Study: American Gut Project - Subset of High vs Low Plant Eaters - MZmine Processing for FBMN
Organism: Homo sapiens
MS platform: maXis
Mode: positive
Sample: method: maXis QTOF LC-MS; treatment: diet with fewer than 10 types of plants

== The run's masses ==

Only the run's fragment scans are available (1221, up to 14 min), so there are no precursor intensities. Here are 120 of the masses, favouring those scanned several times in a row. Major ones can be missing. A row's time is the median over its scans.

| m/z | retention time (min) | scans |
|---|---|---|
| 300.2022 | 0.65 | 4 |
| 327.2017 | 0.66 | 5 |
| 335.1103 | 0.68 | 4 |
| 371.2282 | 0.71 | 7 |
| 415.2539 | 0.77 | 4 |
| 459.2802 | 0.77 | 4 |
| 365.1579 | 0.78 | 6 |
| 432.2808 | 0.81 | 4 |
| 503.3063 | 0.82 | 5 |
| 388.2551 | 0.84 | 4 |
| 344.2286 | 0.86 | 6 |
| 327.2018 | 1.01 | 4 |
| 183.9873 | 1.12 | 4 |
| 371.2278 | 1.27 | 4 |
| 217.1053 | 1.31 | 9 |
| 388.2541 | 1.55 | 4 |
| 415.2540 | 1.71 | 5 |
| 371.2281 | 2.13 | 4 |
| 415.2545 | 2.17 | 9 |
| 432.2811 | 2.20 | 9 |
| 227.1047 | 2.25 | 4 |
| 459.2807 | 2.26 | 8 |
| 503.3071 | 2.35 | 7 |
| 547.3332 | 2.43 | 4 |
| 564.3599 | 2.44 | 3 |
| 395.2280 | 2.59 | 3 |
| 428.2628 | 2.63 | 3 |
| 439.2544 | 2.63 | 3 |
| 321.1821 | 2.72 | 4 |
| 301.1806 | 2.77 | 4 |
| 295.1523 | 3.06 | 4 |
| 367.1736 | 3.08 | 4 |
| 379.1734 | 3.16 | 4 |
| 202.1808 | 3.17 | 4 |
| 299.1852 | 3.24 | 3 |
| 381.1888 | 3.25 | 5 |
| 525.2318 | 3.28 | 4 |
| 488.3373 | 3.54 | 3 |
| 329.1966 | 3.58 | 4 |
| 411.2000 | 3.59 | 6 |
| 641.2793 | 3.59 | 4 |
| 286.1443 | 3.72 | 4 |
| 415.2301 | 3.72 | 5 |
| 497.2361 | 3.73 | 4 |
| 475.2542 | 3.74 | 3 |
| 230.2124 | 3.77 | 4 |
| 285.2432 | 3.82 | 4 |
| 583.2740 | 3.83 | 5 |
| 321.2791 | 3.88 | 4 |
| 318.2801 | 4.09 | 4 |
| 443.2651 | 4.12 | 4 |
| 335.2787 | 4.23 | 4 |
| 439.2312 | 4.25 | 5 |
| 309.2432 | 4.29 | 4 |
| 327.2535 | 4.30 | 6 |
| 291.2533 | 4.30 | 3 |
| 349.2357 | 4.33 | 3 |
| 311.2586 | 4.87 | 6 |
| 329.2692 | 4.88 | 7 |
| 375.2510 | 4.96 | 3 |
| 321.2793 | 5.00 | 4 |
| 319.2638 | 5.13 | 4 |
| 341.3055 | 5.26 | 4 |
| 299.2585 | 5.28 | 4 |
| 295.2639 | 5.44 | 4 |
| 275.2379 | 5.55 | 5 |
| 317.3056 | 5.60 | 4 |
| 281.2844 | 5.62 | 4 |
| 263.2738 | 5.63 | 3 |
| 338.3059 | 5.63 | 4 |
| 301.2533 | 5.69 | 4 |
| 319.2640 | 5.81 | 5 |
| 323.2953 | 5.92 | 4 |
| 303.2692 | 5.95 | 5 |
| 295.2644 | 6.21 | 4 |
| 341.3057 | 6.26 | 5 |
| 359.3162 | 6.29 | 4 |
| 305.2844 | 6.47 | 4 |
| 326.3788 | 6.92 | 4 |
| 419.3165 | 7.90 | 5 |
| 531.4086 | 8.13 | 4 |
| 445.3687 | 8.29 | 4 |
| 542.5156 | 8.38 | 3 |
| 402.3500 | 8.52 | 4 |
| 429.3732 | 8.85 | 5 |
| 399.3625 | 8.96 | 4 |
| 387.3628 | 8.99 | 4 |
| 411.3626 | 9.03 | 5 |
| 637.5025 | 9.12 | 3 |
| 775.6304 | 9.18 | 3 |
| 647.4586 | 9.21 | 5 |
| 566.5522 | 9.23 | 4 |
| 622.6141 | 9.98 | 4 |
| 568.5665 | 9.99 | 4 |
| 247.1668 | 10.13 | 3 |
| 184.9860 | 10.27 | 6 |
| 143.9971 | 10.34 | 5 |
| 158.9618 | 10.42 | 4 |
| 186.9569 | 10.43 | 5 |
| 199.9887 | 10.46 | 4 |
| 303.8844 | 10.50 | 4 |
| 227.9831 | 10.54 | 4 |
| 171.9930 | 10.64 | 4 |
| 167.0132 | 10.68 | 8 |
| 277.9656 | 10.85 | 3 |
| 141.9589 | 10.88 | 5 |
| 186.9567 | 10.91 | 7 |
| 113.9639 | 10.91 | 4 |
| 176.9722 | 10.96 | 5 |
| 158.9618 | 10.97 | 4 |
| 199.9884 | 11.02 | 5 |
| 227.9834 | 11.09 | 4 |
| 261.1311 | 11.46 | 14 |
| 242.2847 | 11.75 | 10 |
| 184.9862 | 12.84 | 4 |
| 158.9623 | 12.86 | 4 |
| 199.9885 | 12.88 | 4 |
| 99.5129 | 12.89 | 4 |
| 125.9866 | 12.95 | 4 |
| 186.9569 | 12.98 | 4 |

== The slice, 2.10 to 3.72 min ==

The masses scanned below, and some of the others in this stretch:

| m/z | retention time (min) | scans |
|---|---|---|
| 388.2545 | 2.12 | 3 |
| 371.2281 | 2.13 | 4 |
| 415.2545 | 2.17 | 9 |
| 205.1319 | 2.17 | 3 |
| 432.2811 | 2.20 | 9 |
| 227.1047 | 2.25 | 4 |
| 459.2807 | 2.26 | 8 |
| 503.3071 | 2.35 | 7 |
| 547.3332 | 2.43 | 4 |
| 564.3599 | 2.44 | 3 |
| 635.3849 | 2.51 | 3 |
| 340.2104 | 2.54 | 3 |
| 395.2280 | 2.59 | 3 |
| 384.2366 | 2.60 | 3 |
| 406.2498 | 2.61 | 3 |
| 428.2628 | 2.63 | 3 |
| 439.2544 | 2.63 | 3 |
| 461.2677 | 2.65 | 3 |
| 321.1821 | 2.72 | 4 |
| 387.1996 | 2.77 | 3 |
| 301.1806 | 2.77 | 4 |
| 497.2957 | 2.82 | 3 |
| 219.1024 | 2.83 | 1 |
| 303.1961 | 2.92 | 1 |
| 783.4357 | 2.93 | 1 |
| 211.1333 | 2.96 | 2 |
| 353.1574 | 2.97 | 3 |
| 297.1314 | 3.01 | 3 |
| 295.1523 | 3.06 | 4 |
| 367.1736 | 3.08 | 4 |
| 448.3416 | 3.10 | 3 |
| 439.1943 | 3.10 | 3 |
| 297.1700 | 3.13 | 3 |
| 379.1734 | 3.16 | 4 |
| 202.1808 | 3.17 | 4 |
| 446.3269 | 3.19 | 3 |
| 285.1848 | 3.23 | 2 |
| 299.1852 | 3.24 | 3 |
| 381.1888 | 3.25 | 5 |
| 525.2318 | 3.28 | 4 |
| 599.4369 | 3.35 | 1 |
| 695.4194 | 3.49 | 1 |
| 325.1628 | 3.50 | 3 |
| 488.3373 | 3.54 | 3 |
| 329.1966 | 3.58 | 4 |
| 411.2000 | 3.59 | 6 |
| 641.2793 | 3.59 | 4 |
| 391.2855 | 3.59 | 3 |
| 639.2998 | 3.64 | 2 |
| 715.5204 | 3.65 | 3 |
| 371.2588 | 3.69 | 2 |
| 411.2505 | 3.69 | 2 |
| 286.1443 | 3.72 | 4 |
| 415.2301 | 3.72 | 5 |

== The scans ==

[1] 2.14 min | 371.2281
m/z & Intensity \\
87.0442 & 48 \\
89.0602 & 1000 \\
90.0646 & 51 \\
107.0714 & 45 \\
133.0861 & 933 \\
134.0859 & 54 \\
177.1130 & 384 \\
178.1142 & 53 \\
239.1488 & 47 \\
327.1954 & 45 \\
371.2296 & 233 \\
C16H34O9, seen as [M+H]+; assigned to Octaethylene glycol, OCCOCCOCCOCCOCCOCCOCCOCCO. Confidence 0.91. Likely class: Organooxygen compounds.
Fragment ions:
  371.2296 precursor
  239.1488 C10H23O6+ from *OCCOCCOCCOCCOCCO
  177.1130 C8H17O4+ from *CCOCCOCCOCCO
  133.0861 C6H13O3+ from *CCOCCOCCO
  107.0714 C4H11O3+ from *OCCOCCO
  89.0602 C4H9O2+ from *CCOCCO
  87.0442 C4H7O2+
Candidates for C16H34O9 [M+H]+, with the chance of each:
  0.91 Octaethylene glycol, OCCOCCOCCOCCOCCOCCOCCOCCO
  0.09 something else

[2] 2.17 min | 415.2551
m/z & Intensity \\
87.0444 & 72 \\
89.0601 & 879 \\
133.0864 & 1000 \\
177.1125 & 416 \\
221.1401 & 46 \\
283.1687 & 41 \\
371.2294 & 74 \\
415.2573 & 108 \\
[M+H]+ of Nonaethylene glycol (C18H38O10); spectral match. OCCOCCOCCOCCOCCOCCOCCOCCOCCO.
Fragment ions:
  371.2294 C16H35O9+
  177.1125 C8H17O4+ from *CCOCCOCCOCCO
  133.0864 C6H13O3+ from *CCOCCOCCO
  89.0601 C4H9O2+ from *CCOCCO
  87.0444 C4H7O2+

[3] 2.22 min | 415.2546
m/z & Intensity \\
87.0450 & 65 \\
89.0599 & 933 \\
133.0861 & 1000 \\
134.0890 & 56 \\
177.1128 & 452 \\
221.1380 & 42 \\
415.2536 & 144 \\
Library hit: Nonaethylene glycol; C18H38O10; [M+H]+; OCCOCCOCCOCCOCCOCCOCCOCCOCCO.
Fragment ions:
  415.2536 precursor
  221.1380 C10H21O5+ from *CCOCCOCCOCCOCCO
  177.1128 C8H17O4+ from *CCOCCOCCOCCO
  133.0861 C6H13O3+ from *CCOCCOCCO
  89.0599 C4H9O2+ from *CCOCCO
  87.0450 C4H7O2+

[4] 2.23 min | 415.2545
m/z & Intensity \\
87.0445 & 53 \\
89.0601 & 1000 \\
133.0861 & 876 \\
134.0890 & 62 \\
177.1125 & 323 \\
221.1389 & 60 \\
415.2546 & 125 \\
Nonaethylene glycol, C18H38O10, [M+H]+, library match (level 2). SMILES OCCOCCOCCOCCOCCOCCOCCOCCOCCO.
Fragment ions:
  415.2546 precursor
  221.1389 C10H21O5+ from *CCOCCOCCOCCOCCO
  177.1125 C8H17O4+ from *CCOCCOCCOCCO
  133.0861 C6H13O3+ from *CCOCCOCCO
  89.0601 C4H9O2+ from *CCOCCO
  87.0445 C4H7O2+

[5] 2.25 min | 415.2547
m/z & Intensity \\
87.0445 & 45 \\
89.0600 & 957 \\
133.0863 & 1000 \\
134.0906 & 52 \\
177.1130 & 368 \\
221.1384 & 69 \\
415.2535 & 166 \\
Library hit: Nonaethylene glycol; C18H38O10; [M+H]+; OCCOCCOCCOCCOCCOCCOCCOCCOCCO.
Fragment ions:
  415.2535 precursor
  221.1384 C10H21O5+ from *CCOCCOCCOCCOCCO
  177.1130 C8H17O4+ from *CCOCCOCCOCCO
  133.0863 C6H13O3+ from *CCOCCOCCO
  89.0600 C4H9O2+ from *CCOCCO
  87.0445 C4H7O2+

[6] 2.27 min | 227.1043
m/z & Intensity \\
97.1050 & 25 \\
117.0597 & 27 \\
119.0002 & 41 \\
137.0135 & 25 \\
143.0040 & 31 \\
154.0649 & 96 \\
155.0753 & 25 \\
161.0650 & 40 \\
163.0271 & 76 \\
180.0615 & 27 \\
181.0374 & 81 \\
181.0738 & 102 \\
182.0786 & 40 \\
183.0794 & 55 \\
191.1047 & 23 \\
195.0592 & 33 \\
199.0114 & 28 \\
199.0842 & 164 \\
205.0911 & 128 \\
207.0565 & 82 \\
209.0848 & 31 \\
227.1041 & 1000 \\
No confident match or formula.

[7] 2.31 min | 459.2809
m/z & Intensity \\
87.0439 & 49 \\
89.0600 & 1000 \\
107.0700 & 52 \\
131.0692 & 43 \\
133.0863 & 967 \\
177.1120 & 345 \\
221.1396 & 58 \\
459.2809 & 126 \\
Tentative: decaethylene glycol (C20H42O11, [M+H]+), OCCOCCOCCOCCOCCOCCOCCOCCOCCOCCO, or a close isomer.
Fragment ions:
  459.2809 precursor
  221.1396 C10H21O5+
  177.1120 C8H17O4+
  133.0863 C6H13O3+
  107.0700 C4H11O3+
  89.0600 C4H9O2+
  87.0439 C4H7O2+

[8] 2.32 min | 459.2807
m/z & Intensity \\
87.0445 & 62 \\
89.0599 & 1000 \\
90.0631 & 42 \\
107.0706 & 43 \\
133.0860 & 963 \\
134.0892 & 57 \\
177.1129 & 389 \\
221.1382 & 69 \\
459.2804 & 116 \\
Tentative: decaethylene glycol (C20H42O11, [M+H]+), OCCOCCOCCOCCOCCOCCOCCOCCOCCOCCO, or a close isomer.
Fragment ions:
  459.2804 precursor
  221.1382 C10H21O5+
  177.1129 C8H17O4+
  133.0860 C6H13O3+
  107.0706 C4H11O3+
  89.0599 C4H9O2+
  87.0445 C4H7O2+

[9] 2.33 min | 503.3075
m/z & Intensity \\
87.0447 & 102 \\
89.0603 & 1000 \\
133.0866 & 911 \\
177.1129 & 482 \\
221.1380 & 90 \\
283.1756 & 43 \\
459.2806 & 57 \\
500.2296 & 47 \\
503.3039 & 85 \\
C22H46O12, seen as [M+H]+. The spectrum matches undecaethylene glycol, OCCOCCOCCOCCOCCOCCOCCOCCOCCOCCOCCO (MSI level 2). Isomers are not excluded.
Fragment ions:
  503.3039 precursor
  459.2806 C20H43O11+
  283.1756 C12H27O7+ from *OCCOCCOCCOCCOCCOCCO
  221.1380 C10H21O5+ from *CCOCCOCCOCCOCCO
  177.1129 C8H17O4+ from *CCOCCOCCOCCO
  133.0866 C6H13O3+ from *CCOCCOCCO
  89.0603 C4H9O2+ from *CCOCCO
  87.0447 C4H7O2+

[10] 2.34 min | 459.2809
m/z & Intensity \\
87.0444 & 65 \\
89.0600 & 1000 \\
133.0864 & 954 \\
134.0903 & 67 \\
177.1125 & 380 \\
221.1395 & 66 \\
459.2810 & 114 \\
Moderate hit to decaethylene glycol, OCCOCCOCCOCCOCCOCCOCCOCCOCCOCCO; C20H42O11 as [M+H]+. The formula is firmer than the structure.
Fragment ions:
  459.2810 precursor
  221.1395 C10H21O5+
  177.1125 C8H17O4+
  133.0864 C6H13O3+
  89.0600 C4H9O2+
  87.0444 C4H7O2+

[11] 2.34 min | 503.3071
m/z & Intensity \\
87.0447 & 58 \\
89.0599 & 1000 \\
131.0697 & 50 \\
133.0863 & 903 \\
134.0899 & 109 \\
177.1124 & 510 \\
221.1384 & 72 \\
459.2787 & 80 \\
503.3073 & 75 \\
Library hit: undecaethylene glycol; C22H46O12; [M+H]+; C(CO)OCCOCCOCCOCCOCCOCCOCCOCCOCCOCCO.
Fragment ions:
  503.3073 precursor
  221.1384 C10H21O5+ from *CCOCCOCCOCCOCCO
  177.1124 C8H17O4+ from *CCOCCOCCOCCO
  133.0863 C6H13O3+ from *CCOCCOCCO
  131.0697 C6H11O3+
  89.0599 C4H9O2+ from *CCOCCO
  87.0447 C4H7O2+

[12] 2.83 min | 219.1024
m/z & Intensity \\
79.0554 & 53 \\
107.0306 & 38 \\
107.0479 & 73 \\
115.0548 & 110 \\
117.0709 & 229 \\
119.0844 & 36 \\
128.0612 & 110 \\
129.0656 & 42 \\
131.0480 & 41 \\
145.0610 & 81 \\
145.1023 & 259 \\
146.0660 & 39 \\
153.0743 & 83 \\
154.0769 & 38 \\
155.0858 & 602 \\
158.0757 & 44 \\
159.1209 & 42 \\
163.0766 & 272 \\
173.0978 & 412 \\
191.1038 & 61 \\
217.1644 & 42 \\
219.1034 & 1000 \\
The ion is C13H15O3+. Confidence 0.98. Likely class: Phenylpropanoic acids. A better scan would help confirm this.
Fragment ions:
  219.1034 precursor
  163.0766 C10H11O2+
  155.0858 C12H11+
  145.1023 C11H13+
  117.0709 C9H9+
  115.0548 C9H7+
  79.0554 C6H7+

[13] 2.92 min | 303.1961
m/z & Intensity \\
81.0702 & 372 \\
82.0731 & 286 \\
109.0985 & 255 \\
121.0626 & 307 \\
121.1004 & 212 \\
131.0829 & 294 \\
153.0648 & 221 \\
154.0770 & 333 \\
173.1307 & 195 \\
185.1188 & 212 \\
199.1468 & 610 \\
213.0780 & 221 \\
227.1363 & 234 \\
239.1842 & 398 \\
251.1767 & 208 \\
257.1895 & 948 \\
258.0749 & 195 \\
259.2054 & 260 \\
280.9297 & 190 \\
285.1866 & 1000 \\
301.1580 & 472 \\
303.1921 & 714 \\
Losses from the precursor: H2O to 285.1866, CO2 to 259.2054. Low-mass fragments fit 81.0702 C6H9+.

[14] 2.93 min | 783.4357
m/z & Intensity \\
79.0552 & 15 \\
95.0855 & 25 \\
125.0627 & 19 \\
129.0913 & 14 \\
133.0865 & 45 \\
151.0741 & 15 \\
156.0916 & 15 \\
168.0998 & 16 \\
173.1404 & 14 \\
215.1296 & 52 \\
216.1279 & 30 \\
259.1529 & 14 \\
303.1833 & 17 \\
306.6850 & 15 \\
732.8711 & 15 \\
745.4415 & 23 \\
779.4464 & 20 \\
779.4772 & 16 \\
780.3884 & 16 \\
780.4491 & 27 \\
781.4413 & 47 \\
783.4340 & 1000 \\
Low-mass fragments fit 173.1404 C7H17N4O+, 133.0865 C6H13O3+, 129.0913 C7H13O2+, 95.0855 C7H11+. Commonly read as 133.0865 (polyethylene glycol unit), though other structures fit.

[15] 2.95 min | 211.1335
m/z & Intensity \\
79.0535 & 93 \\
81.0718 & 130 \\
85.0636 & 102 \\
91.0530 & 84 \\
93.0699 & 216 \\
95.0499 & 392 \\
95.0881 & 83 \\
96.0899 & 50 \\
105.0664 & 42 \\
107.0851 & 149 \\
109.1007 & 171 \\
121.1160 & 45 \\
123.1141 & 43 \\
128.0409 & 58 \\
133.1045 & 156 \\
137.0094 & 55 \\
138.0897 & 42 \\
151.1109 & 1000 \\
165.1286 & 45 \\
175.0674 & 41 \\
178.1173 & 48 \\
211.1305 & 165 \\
The ion is C12H19O3+. A better scan would help confirm this.

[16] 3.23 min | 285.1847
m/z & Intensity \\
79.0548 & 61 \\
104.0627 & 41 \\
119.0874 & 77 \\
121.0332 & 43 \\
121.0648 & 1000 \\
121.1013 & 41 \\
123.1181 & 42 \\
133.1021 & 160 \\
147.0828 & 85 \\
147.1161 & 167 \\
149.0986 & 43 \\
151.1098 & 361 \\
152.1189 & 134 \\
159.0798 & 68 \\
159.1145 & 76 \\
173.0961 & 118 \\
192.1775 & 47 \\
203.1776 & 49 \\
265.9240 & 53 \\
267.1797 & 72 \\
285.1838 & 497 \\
Likely Androsta-1,4-Dien-3,17-Dione, CC12C=CC(=O)C=C1CCC1C2CCC2(C)C(=O)CCC12 or a close isomer (C19H24O2, [M+H]+). A better scan would help confirm this. Confidence 0.82.
Fragment ions:
  285.1838 precursor
  173.0961 C12H13O+
  159.0798 C11H11O+
  147.1161 C11H15+
  133.1021 C10H13+
  121.1013 C9H13+
  121.0648 C8H9O+
  79.0548 C6H7+
Candidates, with the chance of each:
  0.32 Androsta-1,4-Dien-3,17-Dione, CC12C=CC(=O)C=C1CCC1C2CCC2(C)C(=O)CCC12 as [M+H]+
  0.11 CC12CCC3C(CCC4=CC(=O)C=CC43C)C1CC(=O)C2 as [M+H]+
  0.09 CC12C=CC(=O)C=C1CCC1C2CCC2(C)C(O)CCC12O as [M+H-H2O]+
  0.07 CC12C=CC(=O)C=C1CCC1C2CCC2(C)C(O)=CCC12 as [M+H]+
  0.41 something else

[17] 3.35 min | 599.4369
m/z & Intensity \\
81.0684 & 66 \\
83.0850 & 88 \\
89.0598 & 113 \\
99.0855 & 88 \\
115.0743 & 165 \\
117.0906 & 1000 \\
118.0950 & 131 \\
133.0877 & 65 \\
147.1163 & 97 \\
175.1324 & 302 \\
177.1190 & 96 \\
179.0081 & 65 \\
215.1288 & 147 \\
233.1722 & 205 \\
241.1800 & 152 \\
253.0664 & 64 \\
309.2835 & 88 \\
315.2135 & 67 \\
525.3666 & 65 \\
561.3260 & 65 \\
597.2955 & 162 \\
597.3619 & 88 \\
Tentatively PPG (10), CC(O)COC(C)COC(C)COC(C)COC(C)COC(C)COC(C)COC(C)COC(C)COC(C)CO (C30H62O11, [M+H]+). Confidence 0.60. Likely class: Organooxygen compounds.
Fragment ions:
  241.1800 C14H25O3+
  215.1288 C11H19O4+
  175.1324 C9H19O3+
  147.1163 C11H15+
  117.0906 C6H13O2+
  89.0598 C4H9O2+
  83.0850 C6H11+
Candidates for C30H62O11 [M+H]+, with the chance of each:
  0.60 PPG (10), CC(O)COC(C)COC(C)COC(C)COC(C)COC(C)COC(C)COC(C)COC(C)COC(C)CO
  0.17 CC(O)COC(C)COC(C)COC(C)COC(C)COCC(C)OCC(C)OCC(C)OCC(C)OCC(C)O
  0.23 something else

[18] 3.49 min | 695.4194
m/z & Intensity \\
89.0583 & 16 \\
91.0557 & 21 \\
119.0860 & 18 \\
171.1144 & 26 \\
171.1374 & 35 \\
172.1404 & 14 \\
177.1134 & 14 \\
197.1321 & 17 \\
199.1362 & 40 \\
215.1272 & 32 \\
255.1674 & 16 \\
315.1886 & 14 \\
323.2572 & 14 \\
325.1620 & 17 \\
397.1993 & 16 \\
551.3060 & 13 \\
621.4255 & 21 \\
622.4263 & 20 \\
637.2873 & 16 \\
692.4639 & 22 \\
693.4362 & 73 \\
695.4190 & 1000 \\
The ion is C32H64NaO14+. This ion alone may not settle the call.

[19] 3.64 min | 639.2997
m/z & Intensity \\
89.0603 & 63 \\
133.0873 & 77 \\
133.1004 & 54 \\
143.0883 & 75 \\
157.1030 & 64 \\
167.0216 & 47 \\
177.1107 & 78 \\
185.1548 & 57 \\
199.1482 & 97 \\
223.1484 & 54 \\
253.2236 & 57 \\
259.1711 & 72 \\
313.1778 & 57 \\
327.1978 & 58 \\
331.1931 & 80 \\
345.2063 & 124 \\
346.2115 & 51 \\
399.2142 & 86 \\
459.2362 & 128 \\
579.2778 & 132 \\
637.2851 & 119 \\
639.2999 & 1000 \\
Ion formula probably C30H48NaO13+. Confidence 0.83.
Fragment ions:
  639.2999 precursor
  579.2778 C28H44NaO11+
  459.2362 C24H36NaO7+
  399.2142 C22H32NaO5+
  345.2063 C21H29O4+
  313.1778 C18H26NaO3+
  223.1484 C17H19+
  199.1482 C15H19+
  185.1548 C11H21O2+
  89.0603 C4H9O2+

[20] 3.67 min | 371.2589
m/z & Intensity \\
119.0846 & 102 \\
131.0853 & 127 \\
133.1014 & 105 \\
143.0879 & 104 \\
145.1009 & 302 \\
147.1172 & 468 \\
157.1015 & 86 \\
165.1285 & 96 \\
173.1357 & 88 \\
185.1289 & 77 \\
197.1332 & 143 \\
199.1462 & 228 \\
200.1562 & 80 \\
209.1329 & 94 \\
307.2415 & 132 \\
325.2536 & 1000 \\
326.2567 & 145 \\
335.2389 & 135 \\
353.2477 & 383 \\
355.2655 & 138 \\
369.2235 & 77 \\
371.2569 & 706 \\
The ion is C24H35O3+. Confidence 1.00.
Fragment ions:
  371.2569 precursor
  353.2477 C24H33O2+
  325.2536 C23H33O+
  209.1329 C16H17+
  197.1332 C15H17+
  165.1285 C11H17O+
  157.1015 C12H13+
  147.1172 C11H15+
  145.1009 C11H13+
  133.1014 C10H13+
  131.0853 C10H11+
Candidates for C24H34O3 [M+H]+, with the chance of each:
  0.10 CC(CCC(=O)O)C1CCC2C3C=CC4C=CCCC4(C)C3CC(=O)C12C (in silico)
  0.04 3-Oxo-5beta-chola-8(14),11-dien-24-oic Acid, CC(CCC(=O)O)C1CCC2=C3CCC4CC(=O)CCC4(C)C3C=CC21C
  0.86 something else

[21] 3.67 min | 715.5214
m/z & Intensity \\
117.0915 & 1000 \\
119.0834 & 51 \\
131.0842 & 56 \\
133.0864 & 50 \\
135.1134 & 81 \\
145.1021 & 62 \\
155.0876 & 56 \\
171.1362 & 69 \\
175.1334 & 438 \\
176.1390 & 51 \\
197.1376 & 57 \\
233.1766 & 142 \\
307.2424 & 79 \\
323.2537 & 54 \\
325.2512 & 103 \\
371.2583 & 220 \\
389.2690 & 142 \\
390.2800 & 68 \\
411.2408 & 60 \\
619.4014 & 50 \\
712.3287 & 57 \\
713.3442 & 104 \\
Likely formula C36H74O13 ([M+H]+, ion C36H75O13+). Confidence 0.74.
Fragment ions:
  389.2690 C24H37O4+
  371.2583 C24H35O3+
  307.2424 C23H31+
  175.1334 C9H19O3+
  145.1021 C11H13+
  133.0864 C6H13O3+
  117.0915 C6H13O2+
Candidates for C36H74O13 [M+H]+, with the chance of each:
  0.11 PPG (12), CC(O)COC(C)COC(C)COC(C)COC(C)COC(C)COC(C)COC(C)COC(C)COC(C)COC(C)COC(C)CO
  0.06 OCCCOCCCOCCCOCCCOCCCOCCCOCCCOCCCOCCCOCCCOCCCOCCCO
  0.05 COCCOCCCOCCCOCCCOCCCOCCCOCCCOCCCOCCCOCCCOCCCOCCCO
  0.78 something else

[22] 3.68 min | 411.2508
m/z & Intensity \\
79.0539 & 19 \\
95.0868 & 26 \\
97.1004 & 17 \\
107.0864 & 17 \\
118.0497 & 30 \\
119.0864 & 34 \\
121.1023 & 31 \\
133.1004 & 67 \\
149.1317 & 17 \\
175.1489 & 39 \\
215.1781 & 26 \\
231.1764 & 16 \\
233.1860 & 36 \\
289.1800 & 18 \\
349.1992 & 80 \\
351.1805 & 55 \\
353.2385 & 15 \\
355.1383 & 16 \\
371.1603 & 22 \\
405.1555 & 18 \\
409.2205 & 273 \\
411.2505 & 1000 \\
Ion formula probably C24H36NaO4+. A better scan would help confirm this.

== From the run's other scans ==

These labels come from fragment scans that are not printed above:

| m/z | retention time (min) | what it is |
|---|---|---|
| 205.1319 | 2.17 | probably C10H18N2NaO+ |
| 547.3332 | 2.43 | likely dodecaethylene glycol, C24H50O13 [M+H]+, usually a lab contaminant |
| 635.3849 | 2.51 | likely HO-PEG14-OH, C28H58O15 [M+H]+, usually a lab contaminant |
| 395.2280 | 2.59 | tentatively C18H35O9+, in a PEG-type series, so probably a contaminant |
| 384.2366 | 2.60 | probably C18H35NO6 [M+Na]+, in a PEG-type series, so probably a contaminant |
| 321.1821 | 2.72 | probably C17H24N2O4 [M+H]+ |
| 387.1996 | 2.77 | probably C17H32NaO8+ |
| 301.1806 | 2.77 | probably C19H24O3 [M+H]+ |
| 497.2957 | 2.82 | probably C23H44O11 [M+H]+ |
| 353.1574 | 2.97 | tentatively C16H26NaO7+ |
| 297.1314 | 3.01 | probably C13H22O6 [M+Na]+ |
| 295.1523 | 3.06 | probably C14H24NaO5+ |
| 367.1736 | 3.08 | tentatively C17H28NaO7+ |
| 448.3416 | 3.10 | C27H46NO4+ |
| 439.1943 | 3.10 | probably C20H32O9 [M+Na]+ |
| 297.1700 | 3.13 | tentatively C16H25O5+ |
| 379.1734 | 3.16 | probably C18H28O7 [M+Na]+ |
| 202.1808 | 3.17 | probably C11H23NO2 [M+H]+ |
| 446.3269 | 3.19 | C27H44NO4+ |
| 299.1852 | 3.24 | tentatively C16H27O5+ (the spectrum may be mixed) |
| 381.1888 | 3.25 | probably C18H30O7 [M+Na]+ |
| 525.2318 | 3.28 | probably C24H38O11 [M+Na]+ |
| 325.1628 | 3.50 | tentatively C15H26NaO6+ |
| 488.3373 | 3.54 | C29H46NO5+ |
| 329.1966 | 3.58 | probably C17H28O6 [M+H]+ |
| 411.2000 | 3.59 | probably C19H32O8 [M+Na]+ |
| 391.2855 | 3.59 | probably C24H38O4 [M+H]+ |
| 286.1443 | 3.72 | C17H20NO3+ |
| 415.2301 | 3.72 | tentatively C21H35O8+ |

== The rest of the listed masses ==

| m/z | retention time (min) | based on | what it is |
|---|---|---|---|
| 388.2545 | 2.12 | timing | probably [M+NH4]+ of the molecule that gives 371.2281 (Octaethylene glycol), usually a lab contaminant |
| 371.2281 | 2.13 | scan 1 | Octaethylene glycol, C16H34O9 [M+H]+, usually a lab contaminant |
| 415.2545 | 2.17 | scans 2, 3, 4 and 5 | putatively Nonaethylene glycol, C18H38O10 [M+H]+, usually a lab contaminant |
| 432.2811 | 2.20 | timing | probably [M+NH4]+ of the molecule that gives 415.2545 (putatively Nonaethylene glycol), usually a lab contaminant |
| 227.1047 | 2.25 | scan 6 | unknown |
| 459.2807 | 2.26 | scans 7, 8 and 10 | tentatively decaethylene glycol or an isomer, C20H42O11 [M+H]+, usually a lab contaminant |
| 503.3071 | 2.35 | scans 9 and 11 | putatively undecaethylene glycol, C22H46O12 [M+H]+, usually a lab contaminant |
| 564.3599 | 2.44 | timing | probably [M+NH4]+ of the molecule that gives 547.3332 (likely dodecaethylene glycol), usually a lab contaminant |
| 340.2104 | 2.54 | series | probably a PEG-type polymer or detergent, in a series with steps of C2H4O |
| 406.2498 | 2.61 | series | probably a PEG-type polymer or detergent, in a series with steps of C2H4O |
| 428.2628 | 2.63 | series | probably a PEG-type polymer or detergent, in a series with steps of C2H4O |
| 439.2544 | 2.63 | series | probably a PEG-type polymer or detergent, in a series with steps of C2H4O |
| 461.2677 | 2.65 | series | probably a PEG-type polymer or detergent, in a series with steps of C2H4O |
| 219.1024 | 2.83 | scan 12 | probably C13H15O3+ |
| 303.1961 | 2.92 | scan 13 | unknown |
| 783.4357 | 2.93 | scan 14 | unknown |
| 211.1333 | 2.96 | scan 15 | probably C12H19O3+ |
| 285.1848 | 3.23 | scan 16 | likely Androsta-1,4-Dien-3,17-Dione or an isomer, C19H24O2 [M+H]+ |
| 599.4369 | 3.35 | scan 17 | tentatively PPG (10), C30H62O11 [M+H]+, usually a lab contaminant |
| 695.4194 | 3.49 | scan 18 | probably C32H64NaO14+ |
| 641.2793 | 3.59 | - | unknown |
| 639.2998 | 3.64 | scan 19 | tentatively C30H48NaO13+ |
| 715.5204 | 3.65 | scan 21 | probably C36H74O13 [M+H]+ |
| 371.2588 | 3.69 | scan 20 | C24H35O3+ |
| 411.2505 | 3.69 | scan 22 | tentatively C24H36NaO4+ |

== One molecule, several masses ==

- At 2.13 min, 2 masses probably come from one molecule, Octaethylene glycol (C16H34O9), usually a lab contaminant: 371.2281 [M+H]+ and 388.2545 [M+NH4]+.
- At 2.17 min, 2 masses probably come from one molecule, putatively Nonaethylene glycol (C18H38O10), usually a lab contaminant: 415.2545 [M+H]+ and 432.2811 [M+NH4]+.
- At 2.43 min, 2 masses probably come from one molecule, likely dodecaethylene glycol (C24H50O13), usually a lab contaminant: 547.3332 [M+H]+ and 564.3599 [M+NH4]+.